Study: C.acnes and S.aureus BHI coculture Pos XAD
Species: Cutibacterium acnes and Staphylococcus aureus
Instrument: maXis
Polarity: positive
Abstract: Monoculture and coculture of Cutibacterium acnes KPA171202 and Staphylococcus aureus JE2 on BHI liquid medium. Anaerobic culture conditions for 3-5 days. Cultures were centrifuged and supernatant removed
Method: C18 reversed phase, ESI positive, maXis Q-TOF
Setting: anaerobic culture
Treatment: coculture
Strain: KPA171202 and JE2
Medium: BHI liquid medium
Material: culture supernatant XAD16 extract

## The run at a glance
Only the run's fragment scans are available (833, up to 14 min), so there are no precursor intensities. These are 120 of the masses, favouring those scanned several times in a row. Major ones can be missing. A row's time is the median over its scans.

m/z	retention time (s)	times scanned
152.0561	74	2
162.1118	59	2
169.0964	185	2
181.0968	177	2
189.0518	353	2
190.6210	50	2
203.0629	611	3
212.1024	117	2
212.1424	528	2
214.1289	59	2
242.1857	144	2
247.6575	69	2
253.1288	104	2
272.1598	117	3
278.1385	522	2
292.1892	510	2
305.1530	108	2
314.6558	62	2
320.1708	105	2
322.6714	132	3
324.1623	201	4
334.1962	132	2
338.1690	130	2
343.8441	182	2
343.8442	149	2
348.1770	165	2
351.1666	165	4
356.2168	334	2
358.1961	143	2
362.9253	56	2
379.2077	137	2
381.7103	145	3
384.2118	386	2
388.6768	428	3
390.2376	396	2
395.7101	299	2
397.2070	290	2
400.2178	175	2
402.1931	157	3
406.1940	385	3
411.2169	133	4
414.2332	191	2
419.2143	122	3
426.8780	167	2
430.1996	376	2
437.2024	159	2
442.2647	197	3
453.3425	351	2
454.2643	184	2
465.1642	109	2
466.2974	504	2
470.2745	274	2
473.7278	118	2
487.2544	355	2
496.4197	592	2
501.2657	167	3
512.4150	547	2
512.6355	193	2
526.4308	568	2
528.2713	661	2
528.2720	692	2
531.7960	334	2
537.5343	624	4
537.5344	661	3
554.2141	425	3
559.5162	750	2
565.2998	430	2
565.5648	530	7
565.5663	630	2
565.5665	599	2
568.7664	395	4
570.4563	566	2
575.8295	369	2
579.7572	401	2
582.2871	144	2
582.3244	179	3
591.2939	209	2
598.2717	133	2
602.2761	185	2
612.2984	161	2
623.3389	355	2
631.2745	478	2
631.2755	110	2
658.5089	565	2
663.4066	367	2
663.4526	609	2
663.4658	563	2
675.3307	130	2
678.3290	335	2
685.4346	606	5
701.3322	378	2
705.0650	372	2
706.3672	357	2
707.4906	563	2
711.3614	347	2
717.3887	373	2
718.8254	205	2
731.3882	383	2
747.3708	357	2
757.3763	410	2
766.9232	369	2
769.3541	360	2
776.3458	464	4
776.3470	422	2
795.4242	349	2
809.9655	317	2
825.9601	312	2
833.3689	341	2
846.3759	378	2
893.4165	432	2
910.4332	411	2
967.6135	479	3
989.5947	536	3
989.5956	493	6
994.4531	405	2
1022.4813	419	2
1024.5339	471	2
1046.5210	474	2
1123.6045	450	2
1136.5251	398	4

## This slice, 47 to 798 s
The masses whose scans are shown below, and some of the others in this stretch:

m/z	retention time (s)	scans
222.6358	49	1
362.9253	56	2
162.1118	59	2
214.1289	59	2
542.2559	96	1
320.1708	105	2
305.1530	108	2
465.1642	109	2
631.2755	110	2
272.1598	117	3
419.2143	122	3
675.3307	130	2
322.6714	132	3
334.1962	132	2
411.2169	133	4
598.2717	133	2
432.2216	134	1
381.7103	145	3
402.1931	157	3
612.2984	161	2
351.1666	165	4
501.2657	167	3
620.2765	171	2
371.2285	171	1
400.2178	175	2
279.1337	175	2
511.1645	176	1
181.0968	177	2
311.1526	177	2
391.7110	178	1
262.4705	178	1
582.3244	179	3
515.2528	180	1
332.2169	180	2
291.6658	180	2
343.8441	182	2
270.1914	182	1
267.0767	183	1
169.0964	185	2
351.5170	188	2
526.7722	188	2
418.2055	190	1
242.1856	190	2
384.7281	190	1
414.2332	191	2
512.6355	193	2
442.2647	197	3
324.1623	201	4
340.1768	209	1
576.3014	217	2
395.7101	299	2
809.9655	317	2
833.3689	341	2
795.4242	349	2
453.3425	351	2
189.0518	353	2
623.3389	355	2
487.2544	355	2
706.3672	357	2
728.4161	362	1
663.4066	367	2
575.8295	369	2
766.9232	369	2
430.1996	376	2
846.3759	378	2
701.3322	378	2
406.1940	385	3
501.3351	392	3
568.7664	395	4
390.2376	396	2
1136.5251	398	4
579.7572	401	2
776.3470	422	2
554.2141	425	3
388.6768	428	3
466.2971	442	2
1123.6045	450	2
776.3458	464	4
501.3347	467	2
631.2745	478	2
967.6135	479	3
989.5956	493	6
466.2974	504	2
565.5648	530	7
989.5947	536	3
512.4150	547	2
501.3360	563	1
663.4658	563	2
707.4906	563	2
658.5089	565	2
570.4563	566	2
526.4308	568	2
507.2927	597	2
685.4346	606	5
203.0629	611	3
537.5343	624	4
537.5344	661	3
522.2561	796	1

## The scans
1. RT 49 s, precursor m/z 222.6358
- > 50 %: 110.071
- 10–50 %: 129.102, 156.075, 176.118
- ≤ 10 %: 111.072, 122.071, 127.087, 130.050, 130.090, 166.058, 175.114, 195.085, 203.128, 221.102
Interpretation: No formula scored well. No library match.

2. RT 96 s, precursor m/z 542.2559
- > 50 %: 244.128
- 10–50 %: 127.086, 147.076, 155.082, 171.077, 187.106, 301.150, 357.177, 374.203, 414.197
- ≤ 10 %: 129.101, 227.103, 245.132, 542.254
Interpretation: By mass alone: 147.076 C5H11N2O3+. No formula scored well. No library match.

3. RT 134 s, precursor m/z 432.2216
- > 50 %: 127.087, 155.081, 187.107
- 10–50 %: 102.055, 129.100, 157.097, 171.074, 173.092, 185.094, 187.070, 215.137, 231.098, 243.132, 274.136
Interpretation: By mass alone: 102.055 C4H8NO2+. No formula scored well. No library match.

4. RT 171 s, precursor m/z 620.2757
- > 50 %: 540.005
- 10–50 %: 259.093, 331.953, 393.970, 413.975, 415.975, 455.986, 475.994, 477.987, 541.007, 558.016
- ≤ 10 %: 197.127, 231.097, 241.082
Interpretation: Composition C25H42N5O13+; not identified further. A better scan would help confirm this. Much of the strong signal is not assigned to this ion.

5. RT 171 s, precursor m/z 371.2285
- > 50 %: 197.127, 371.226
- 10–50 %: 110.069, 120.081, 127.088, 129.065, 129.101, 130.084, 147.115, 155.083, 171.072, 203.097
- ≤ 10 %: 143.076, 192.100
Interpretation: By mass alone: 129.065 C5H9N2O2+. No formula scored well. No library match.

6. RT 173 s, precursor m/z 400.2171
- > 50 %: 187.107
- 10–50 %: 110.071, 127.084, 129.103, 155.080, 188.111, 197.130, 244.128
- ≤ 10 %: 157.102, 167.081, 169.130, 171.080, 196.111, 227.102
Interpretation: C17H30N5O6+; most likely C17H29N5O6 as [M+H]+. No structure assigned. Estimated probability 0.87. Likely class: Polypeptides.
Annotated peaks: 110.071 C5H8N3+ | 129.103 C6H13N2O+ | 155.080 C7H11N2O2+ | 167.081 C8H11N2O2+ | 171.080 C12H11O+ | 187.107 C8H15N2O3+ | 196.111 C14H14N+ | 227.102 C10H15N2O4+ (C7H15N3O2 lost) | 244.128 C10H18N3O4+ (C7H12N2O2 lost)

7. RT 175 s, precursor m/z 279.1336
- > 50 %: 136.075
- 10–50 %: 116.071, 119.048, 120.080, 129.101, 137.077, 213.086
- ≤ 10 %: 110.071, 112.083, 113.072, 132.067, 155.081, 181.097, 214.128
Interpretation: Tentatively tyrosyl-proline, NC(Cc1ccc(O)cc1)C(=O)N1CCCC1C(=O)O or a related isomer (C14H18N2O4, [M+H]+). Estimated probability 0.51. Likely class: Carboxylic acids and derivatives.
Annotated peaks: 116.071 C5H10NO2+ (C9H9NO2 lost) | 120.080 C8H10N+ (C6H9NO4 lost) | 136.075 C8H10NO+ (C6H9NO3 lost) | 155.081 C7H11N2O2+ (C7H8O2 lost) | 181.097 C9H13N2O2+ (C5H6O2 lost) | 213.086 C9H13N2O4+ (C5H6 lost)

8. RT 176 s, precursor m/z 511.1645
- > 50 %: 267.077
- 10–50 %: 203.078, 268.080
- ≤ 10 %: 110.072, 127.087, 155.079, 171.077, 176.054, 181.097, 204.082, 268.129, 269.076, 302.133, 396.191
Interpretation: Ion formula probably C20H32N4NaO6S2+. Estimated probability 0.88. Likely class: Carboxylic acids and derivatives.
Annotated peaks: 203.078 C9H12N2NaO2+

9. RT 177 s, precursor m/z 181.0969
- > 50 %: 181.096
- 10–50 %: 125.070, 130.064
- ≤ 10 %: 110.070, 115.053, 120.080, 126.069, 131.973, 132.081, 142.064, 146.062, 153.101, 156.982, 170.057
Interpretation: Ion formula probably C9H13N2O2+. A better scan would help confirm this. Estimated probability 0.85.
Annotated peaks: 120.080 C8H10N+ (CH3NO2 lost) | 125.070 C6H9N2O+ (C3H4O lost) | 153.101 C8H13N2O+ (CO lost) | 181.096 C9H13N2O2+ (precursor)

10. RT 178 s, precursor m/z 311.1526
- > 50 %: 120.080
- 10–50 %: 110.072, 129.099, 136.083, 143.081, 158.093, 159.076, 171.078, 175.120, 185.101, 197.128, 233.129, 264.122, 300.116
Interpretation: By mass alone: 143.081 C6H11N2O2+, 120.080 C8H10N+. Often a marker: 120.080 (phenylalanine immonium); isomers are possible. No formula scored well. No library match.

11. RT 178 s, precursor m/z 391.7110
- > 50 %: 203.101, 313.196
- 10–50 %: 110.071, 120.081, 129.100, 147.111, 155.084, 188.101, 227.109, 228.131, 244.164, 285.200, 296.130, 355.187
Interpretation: By mass alone: 155.084 C12H11+, 120.081 C8H10N+, 110.071 C5H8N3+. Often a marker: 120.081 (phenylalanine immonium), 110.071 (histidine immonium); isomers are possible. No formula scored well. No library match.

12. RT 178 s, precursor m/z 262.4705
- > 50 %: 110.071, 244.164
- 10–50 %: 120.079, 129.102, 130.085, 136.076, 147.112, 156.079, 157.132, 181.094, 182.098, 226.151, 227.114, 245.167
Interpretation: No formula scored well. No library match.

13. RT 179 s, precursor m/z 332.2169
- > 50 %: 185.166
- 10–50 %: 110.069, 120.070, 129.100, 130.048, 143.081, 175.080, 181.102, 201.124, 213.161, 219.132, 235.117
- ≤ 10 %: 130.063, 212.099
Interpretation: Composition C15H30N3O5+; not identified further. A better scan would help confirm this.

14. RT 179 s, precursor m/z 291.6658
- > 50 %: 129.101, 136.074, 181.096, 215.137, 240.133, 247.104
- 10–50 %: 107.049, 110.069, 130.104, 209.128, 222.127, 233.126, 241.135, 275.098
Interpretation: No formula scored well. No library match.

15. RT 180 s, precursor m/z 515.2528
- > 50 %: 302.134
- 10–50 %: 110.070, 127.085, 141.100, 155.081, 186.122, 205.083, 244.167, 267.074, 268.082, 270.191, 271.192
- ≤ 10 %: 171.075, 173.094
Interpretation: By mass alone: 171.075 C7H11N2O3+, 110.070 C5H8N3+. Often a marker: 110.070 (histidine immonium); isomers are possible. No formula scored well. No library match.

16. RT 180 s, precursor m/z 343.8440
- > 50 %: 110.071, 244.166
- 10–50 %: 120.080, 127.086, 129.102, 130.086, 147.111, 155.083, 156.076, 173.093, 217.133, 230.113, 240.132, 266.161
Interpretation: By mass alone: 130.086 C6H12NO2+, 129.102 C6H13N2O+, 120.080 C8H10N+, 110.071 C5H8N3+. Often a marker: 120.080 (phenylalanine immonium), 110.071 (histidine immonium); isomers are possible. No formula scored well. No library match.

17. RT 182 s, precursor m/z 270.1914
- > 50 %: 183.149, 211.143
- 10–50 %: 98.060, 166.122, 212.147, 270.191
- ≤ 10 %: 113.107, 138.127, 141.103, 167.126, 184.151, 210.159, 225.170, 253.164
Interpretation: Tentatively cyclo(L-Leu-Arg), CC(C)CC1NC(=O)C(CCCNC(=N)N)NC1=O or a related isomer (C12H23N5O2, [M+H]+). Estimated probability 0.51. Likely class: Carboxylic acids and derivatives.
Chance of each structure for C12H23N5O2 [M+H]+: cyclo(L-Leu-Arg), CC(C)CC1NC(=O)C(CCCNC(=N)N)NC1=O, p=0.36 | CCC(C)C1NC(=O)C(CCCNC(=N)N)NC1=O (in silico), p=0.08 | something else, p=0.56
Annotated peaks: 98.060 C5H8NO+ (C7H16N4O lost) | 138.127 C9H16N+ (C3H8N4O2 lost) | 166.122 C10H16NO+ (C2H8N4O lost) | 183.149 C10H19N2O+ (C2H5N3O lost) | 211.143 C11H19N2O2+ (CH5N3 lost) | 253.164 C12H21N4O2+ (NH3 lost) | 270.191 C12H24N5O2+ (precursor)

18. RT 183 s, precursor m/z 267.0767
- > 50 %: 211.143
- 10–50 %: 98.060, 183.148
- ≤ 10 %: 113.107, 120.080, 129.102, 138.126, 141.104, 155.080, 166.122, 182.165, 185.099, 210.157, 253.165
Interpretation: Composition C10H16N2NaO3S+; not identified further. This ion alone may not settle the call. Much of the strong signal is not assigned to this ion.

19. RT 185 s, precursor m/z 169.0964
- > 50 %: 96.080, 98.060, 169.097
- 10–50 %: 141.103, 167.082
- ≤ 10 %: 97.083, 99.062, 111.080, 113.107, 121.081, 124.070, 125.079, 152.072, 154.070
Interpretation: C8H13N2O2+; most likely C8H12N2O2 as [M+H]+. No structure assigned. A better scan would help confirm this. Estimated probability 0.91.
Chance of each structure for C8H12N2O2 [M+H]+: Cyclo(-Ala-Pro), CC1N=C(O)C2CCCN2C1=O, p=0.47 | 3-methyl-6-propan-2-ylidenepiperazine-2,5-dione, CC(C)=C1NC(=O)C(C)NC1=O, p=0.08 | CC1C(=O)NC(=O)C2CCCN12, p=0.03 | something else, p=0.42
Annotated peaks: 96.080 C6H10N+ (C2H3NO2 lost) | 98.060 C5H8NO+ (C3H5NO lost) | 111.080 C7H11O+ (CH2N2O lost) | 113.107 C6H13N2+ (C2O2 lost) | 169.097 C8H13N2O2+ (precursor)

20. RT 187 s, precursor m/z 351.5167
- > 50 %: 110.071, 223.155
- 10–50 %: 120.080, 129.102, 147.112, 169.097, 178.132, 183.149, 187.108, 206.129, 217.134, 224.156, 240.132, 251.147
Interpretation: By mass alone: 147.112 C6H15N2O2+, 129.102 C6H13N2O+, 120.080 C8H10N+. Often a marker: 120.080 (phenylalanine immonium); isomers are possible. No formula scored well. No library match.

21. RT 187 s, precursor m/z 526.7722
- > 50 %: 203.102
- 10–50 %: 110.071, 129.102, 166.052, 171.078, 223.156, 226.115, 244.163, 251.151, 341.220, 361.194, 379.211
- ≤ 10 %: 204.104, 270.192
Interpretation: By mass alone: 129.102 C6H13N2O+, 110.071 C5H8N3+. Often a marker: 110.071 (histidine immonium); isomers are possible. No formula scored well. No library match.

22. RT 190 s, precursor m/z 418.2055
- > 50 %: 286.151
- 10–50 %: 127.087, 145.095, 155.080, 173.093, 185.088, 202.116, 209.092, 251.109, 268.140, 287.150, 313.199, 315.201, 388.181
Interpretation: By mass alone: 127.087 C6H11N2O+. No formula scored well. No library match.

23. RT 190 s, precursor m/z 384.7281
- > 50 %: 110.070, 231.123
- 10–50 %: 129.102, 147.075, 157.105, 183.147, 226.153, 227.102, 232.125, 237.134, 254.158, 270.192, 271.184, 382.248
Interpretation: By mass alone: 147.075 C5H11N2O3+, 110.070 C5H8N3+. Often a marker: 110.070 (histidine immonium); isomers are possible. No formula scored well. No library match.

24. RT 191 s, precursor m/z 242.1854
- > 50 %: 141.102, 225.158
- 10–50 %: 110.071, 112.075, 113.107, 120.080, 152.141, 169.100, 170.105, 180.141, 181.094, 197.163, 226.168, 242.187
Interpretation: C12H24N3O2+; most likely C12H23N3O2 as [M+H]+. No structure assigned. Estimated probability 0.83.
Chance of each structure for C12H23N3O2 [M+H]+: 3-(4-aminobutyl)-6-(2-methylpropyl)piperazine-2,5-dione, CC(C)CC1NC(=O)C(CCCCN)NC1=O, p=0.25 | 3-(4-aminobutyl)-6-[(2S)-butan-2-yl]piperazine-2,5-dione, CCC(C)C1NC(=O)C(CCCCN)NC1=O (in silico), p=0.06 | something else, p=0.69
Annotated peaks: 110.071 C5H8N3+ (C7H16O2 lost) | 112.075 C6H10NO+ (C6H14N2O lost) | 113.107 C6H13N2+ (C6H11NO2 lost) | 120.080 C8H10N+ | 141.102 C7H13N2O+ (C5H11NO lost) | 225.158 C12H21N2O2+ (NH3 lost) | 242.187 C12H24N3O2+ (precursor)

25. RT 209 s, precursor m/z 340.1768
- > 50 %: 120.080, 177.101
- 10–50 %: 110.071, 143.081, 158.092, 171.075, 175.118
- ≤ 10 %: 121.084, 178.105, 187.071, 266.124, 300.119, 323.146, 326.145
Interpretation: By mass alone: 158.092 C6H12N3O2+, 143.081 C6H11N2O2+, 120.080 C8H10N+, 110.071 C5H8N3+. Often a marker: 120.080 (phenylalanine immonium); isomers are possible. No formula scored well. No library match.

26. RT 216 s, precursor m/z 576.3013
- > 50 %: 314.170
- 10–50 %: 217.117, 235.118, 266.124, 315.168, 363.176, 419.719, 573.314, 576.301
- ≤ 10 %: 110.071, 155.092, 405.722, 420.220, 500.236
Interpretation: By mass alone: 155.092 C6H11N4O+, 110.071 C5H8N3+. No formula scored well. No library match.

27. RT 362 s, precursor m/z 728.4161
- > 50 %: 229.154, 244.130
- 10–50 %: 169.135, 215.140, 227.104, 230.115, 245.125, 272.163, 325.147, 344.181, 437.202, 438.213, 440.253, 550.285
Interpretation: No formula scored well. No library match.

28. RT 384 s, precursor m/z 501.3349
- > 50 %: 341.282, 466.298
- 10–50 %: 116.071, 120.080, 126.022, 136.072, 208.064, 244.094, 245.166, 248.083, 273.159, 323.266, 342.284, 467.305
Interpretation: [M+NH4]+ of C26H45NO5S; probably Taurolithocholic acid, CC(CCC(=O)NCCS(=O)(=O)O)C1CCC2C3CCC4CC(O)CCC4(C)C3CCC12C or a near isomer. Estimated probability 0.82. Likely class: Steroids and steroid derivatives.
Chance of each structure for C26H45NO5S [M+NH4]+: Taurolithocholic acid, CC(CCC(=O)NCCS(=O)(=O)O)C1CCC2C3CCC4CC(O)CCC4(C)C3CCC12C, p=0.05 | CC(CCC(=O)NCCS(=O)(=O)O)C1CCC2C3C(O)CC4CCCCC4(C)C3CCC12C, p=0.03 | CC(CCC(=O)NCCS(=O)(=O)O)C1CCC2C3CCC4CC(O)CCC4(C)C3CC(C)C12, p=0.03 | something else, p=0.89
Annotated peaks: 116.071 C5H10NO2+ | 120.080 C8H10N+ | 126.022 C2H8NO3S+ | 208.064 C7H14NO4S+ | 245.166 C12H25N2OS+ | 273.159 C16H21N2O2+ | 341.282 C24H37O+ | 466.298 C26H44NO4S+ (H2O + NH3 lost) | 467.305 C26H45NO4S+•

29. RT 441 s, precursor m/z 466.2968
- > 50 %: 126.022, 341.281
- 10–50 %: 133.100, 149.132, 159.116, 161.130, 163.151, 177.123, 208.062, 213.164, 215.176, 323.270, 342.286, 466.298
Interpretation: Composition C26H44NO4S+; not identified further. A better scan would help confirm this.

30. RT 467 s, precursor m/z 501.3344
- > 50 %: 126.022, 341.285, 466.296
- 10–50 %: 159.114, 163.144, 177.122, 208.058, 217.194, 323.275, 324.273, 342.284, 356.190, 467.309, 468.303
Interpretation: [M+NH4]+ of C26H45NO5S; probably Taurolithocholic acid, CC(CCC(=O)NCCS(=O)(=O)O)C1CCC2C3CCC4CC(O)CCC4(C)C3CCC12C or a near isomer. Estimated probability 0.88. Likely class: Steroids and steroid derivatives.
Chance of each structure for C26H45NO5S [M+NH4]+: Taurolithocholic acid, CC(CCC(=O)NCCS(=O)(=O)O)C1CCC2C3CCC4CC(O)CCC4(C)C3CCC12C, p=0.26 | CC(CCC(=O)NCCS(=O)(=O)O)C1CCC2C3C(O)CC4CCCCC4(C)C3CCC12C, p=0.11 | CC(CCC(=O)NCCS(=O)(=O)O)C1CCC2C3CCC4CC(O)CCC4(C)C3CC(C)C12, p=0.07 | something else, p=0.56
Annotated peaks: 126.022 C2H8NO3S+ | 163.144 C7H19N2O2+ | 177.122 C7H17N2O3+ | 217.194 C16H25+ | 323.275 C21H39S+ (C5H10N2O5 lost) | 324.273 C20H38NS+ (C6H11NO5 lost) | 341.285 C21H41OS+ (C5H8N2O4 lost) | 466.296 C26H44NO4S+ (H2O + NH3 lost)

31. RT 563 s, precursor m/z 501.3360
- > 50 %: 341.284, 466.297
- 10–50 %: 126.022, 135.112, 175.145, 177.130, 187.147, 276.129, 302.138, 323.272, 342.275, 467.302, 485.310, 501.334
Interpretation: Tentatively Taurolithocholic acid, CC(CCC(=O)NCCS(=O)(=O)O)C1CCC2C3CCC4CC(O)CCC4(C)C3CCC12C or a related isomer (C26H45NO5S, [M+NH4]+). Estimated probability 0.58. Likely class: Steroids and steroid derivatives.
Annotated peaks: 126.022 C2H8NO3S+ | 135.112 C5H15N2O2+ | 177.130 C9H21OS+ | 187.147 C14H19+ | 323.272 C24H35+ | 341.284 C24H37O+ | 466.297 C26H44NO4S+ (H2O + NH3 lost) | 501.334 C26H49N2O5S+ (precursor)

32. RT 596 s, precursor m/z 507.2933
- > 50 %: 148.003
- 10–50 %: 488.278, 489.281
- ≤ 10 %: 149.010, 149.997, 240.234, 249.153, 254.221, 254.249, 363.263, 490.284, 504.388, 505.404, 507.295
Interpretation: Tentative formulas, best first: C20H49N2O8P2+ 0.18. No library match.

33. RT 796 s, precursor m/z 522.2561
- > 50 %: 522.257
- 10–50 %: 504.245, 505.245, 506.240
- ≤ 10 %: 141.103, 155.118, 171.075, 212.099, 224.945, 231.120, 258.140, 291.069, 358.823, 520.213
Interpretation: Precursor loses H2O to 504.245. By mass alone: 155.118 C8H15N2O+. No formula scored well. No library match.

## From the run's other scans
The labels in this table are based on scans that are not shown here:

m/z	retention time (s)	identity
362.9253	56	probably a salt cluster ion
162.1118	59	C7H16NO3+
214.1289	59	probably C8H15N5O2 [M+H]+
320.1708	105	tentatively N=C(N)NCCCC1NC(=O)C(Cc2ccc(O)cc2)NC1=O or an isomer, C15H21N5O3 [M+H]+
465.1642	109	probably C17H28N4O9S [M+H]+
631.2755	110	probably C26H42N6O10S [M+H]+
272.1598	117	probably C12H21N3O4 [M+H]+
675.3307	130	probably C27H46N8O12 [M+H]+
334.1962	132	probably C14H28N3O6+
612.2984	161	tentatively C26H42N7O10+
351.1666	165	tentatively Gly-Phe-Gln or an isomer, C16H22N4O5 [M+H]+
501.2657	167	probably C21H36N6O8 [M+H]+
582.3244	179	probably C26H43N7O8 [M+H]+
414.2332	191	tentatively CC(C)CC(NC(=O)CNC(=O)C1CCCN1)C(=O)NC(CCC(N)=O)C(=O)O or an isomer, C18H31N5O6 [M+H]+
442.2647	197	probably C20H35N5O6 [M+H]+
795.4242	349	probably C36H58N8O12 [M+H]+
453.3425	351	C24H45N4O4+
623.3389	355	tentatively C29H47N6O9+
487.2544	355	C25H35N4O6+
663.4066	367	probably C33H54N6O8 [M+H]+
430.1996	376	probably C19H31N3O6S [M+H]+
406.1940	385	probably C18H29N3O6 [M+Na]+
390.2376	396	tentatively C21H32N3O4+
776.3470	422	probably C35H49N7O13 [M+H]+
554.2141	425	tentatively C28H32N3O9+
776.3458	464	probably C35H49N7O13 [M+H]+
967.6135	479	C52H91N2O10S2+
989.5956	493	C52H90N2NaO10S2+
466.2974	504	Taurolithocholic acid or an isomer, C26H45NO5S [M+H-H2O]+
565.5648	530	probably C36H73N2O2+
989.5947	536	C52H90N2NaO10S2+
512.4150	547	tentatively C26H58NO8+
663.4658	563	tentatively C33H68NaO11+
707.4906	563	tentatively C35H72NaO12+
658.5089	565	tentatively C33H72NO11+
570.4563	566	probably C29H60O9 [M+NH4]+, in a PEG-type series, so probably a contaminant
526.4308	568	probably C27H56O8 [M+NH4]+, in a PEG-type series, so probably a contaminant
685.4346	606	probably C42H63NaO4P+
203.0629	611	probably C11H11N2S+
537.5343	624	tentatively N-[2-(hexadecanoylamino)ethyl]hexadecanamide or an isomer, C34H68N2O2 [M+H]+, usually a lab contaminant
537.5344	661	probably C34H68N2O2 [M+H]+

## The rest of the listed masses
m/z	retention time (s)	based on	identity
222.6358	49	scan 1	unknown
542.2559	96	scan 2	unknown
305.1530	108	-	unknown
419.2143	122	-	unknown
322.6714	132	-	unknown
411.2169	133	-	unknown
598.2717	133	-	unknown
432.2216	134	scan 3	unknown
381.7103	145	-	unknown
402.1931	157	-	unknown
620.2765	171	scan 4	probably C25H42N5O13+ (the spectrum may be mixed)
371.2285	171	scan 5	unknown
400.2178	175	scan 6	probably C17H29N5O6 [M+H]+
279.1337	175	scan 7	tentatively tyrosyl-proline or an isomer, C14H18N2O4 [M+H]+
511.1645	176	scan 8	tentatively C20H32N4NaO6S2+
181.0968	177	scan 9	tentatively C9H13N2O2+
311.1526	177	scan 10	unknown
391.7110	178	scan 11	unknown
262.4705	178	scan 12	unknown
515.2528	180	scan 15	unknown
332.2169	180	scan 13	probably C15H30N3O5+
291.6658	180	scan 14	unknown
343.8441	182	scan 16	unknown
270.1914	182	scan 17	tentatively cyclo(L-Leu-Arg) or an isomer, C12H23N5O2 [M+H]+
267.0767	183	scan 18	probably C10H16N2NaO3S+ (the spectrum may be mixed)
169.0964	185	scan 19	probably C8H12N2O2 [M+H]+
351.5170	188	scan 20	unknown
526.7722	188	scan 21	unknown
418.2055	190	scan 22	unknown
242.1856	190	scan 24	probably C12H23N3O2 [M+H]+
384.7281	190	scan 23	unknown
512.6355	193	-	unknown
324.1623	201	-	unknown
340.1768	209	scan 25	unknown
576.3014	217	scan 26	unknown
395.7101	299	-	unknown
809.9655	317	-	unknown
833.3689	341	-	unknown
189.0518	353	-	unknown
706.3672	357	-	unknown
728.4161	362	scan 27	unknown
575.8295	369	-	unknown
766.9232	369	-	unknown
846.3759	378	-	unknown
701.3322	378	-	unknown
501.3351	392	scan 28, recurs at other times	likely Taurolithocholic acid or an isomer, C26H45NO5S [M+NH4]+ (perhaps background, or a peak's tail)
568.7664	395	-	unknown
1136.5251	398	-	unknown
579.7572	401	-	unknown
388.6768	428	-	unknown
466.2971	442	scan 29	probably C26H44NO4S+
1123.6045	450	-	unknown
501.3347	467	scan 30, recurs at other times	likely Taurolithocholic acid or an isomer, C26H45NO5S [M+NH4]+ (perhaps background, or a peak's tail)
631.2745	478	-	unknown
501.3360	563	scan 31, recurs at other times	tentatively Taurolithocholic acid or an isomer, C26H45NO5S [M+NH4]+ (perhaps background, or a peak's tail)
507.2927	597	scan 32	unknown
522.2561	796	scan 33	unknown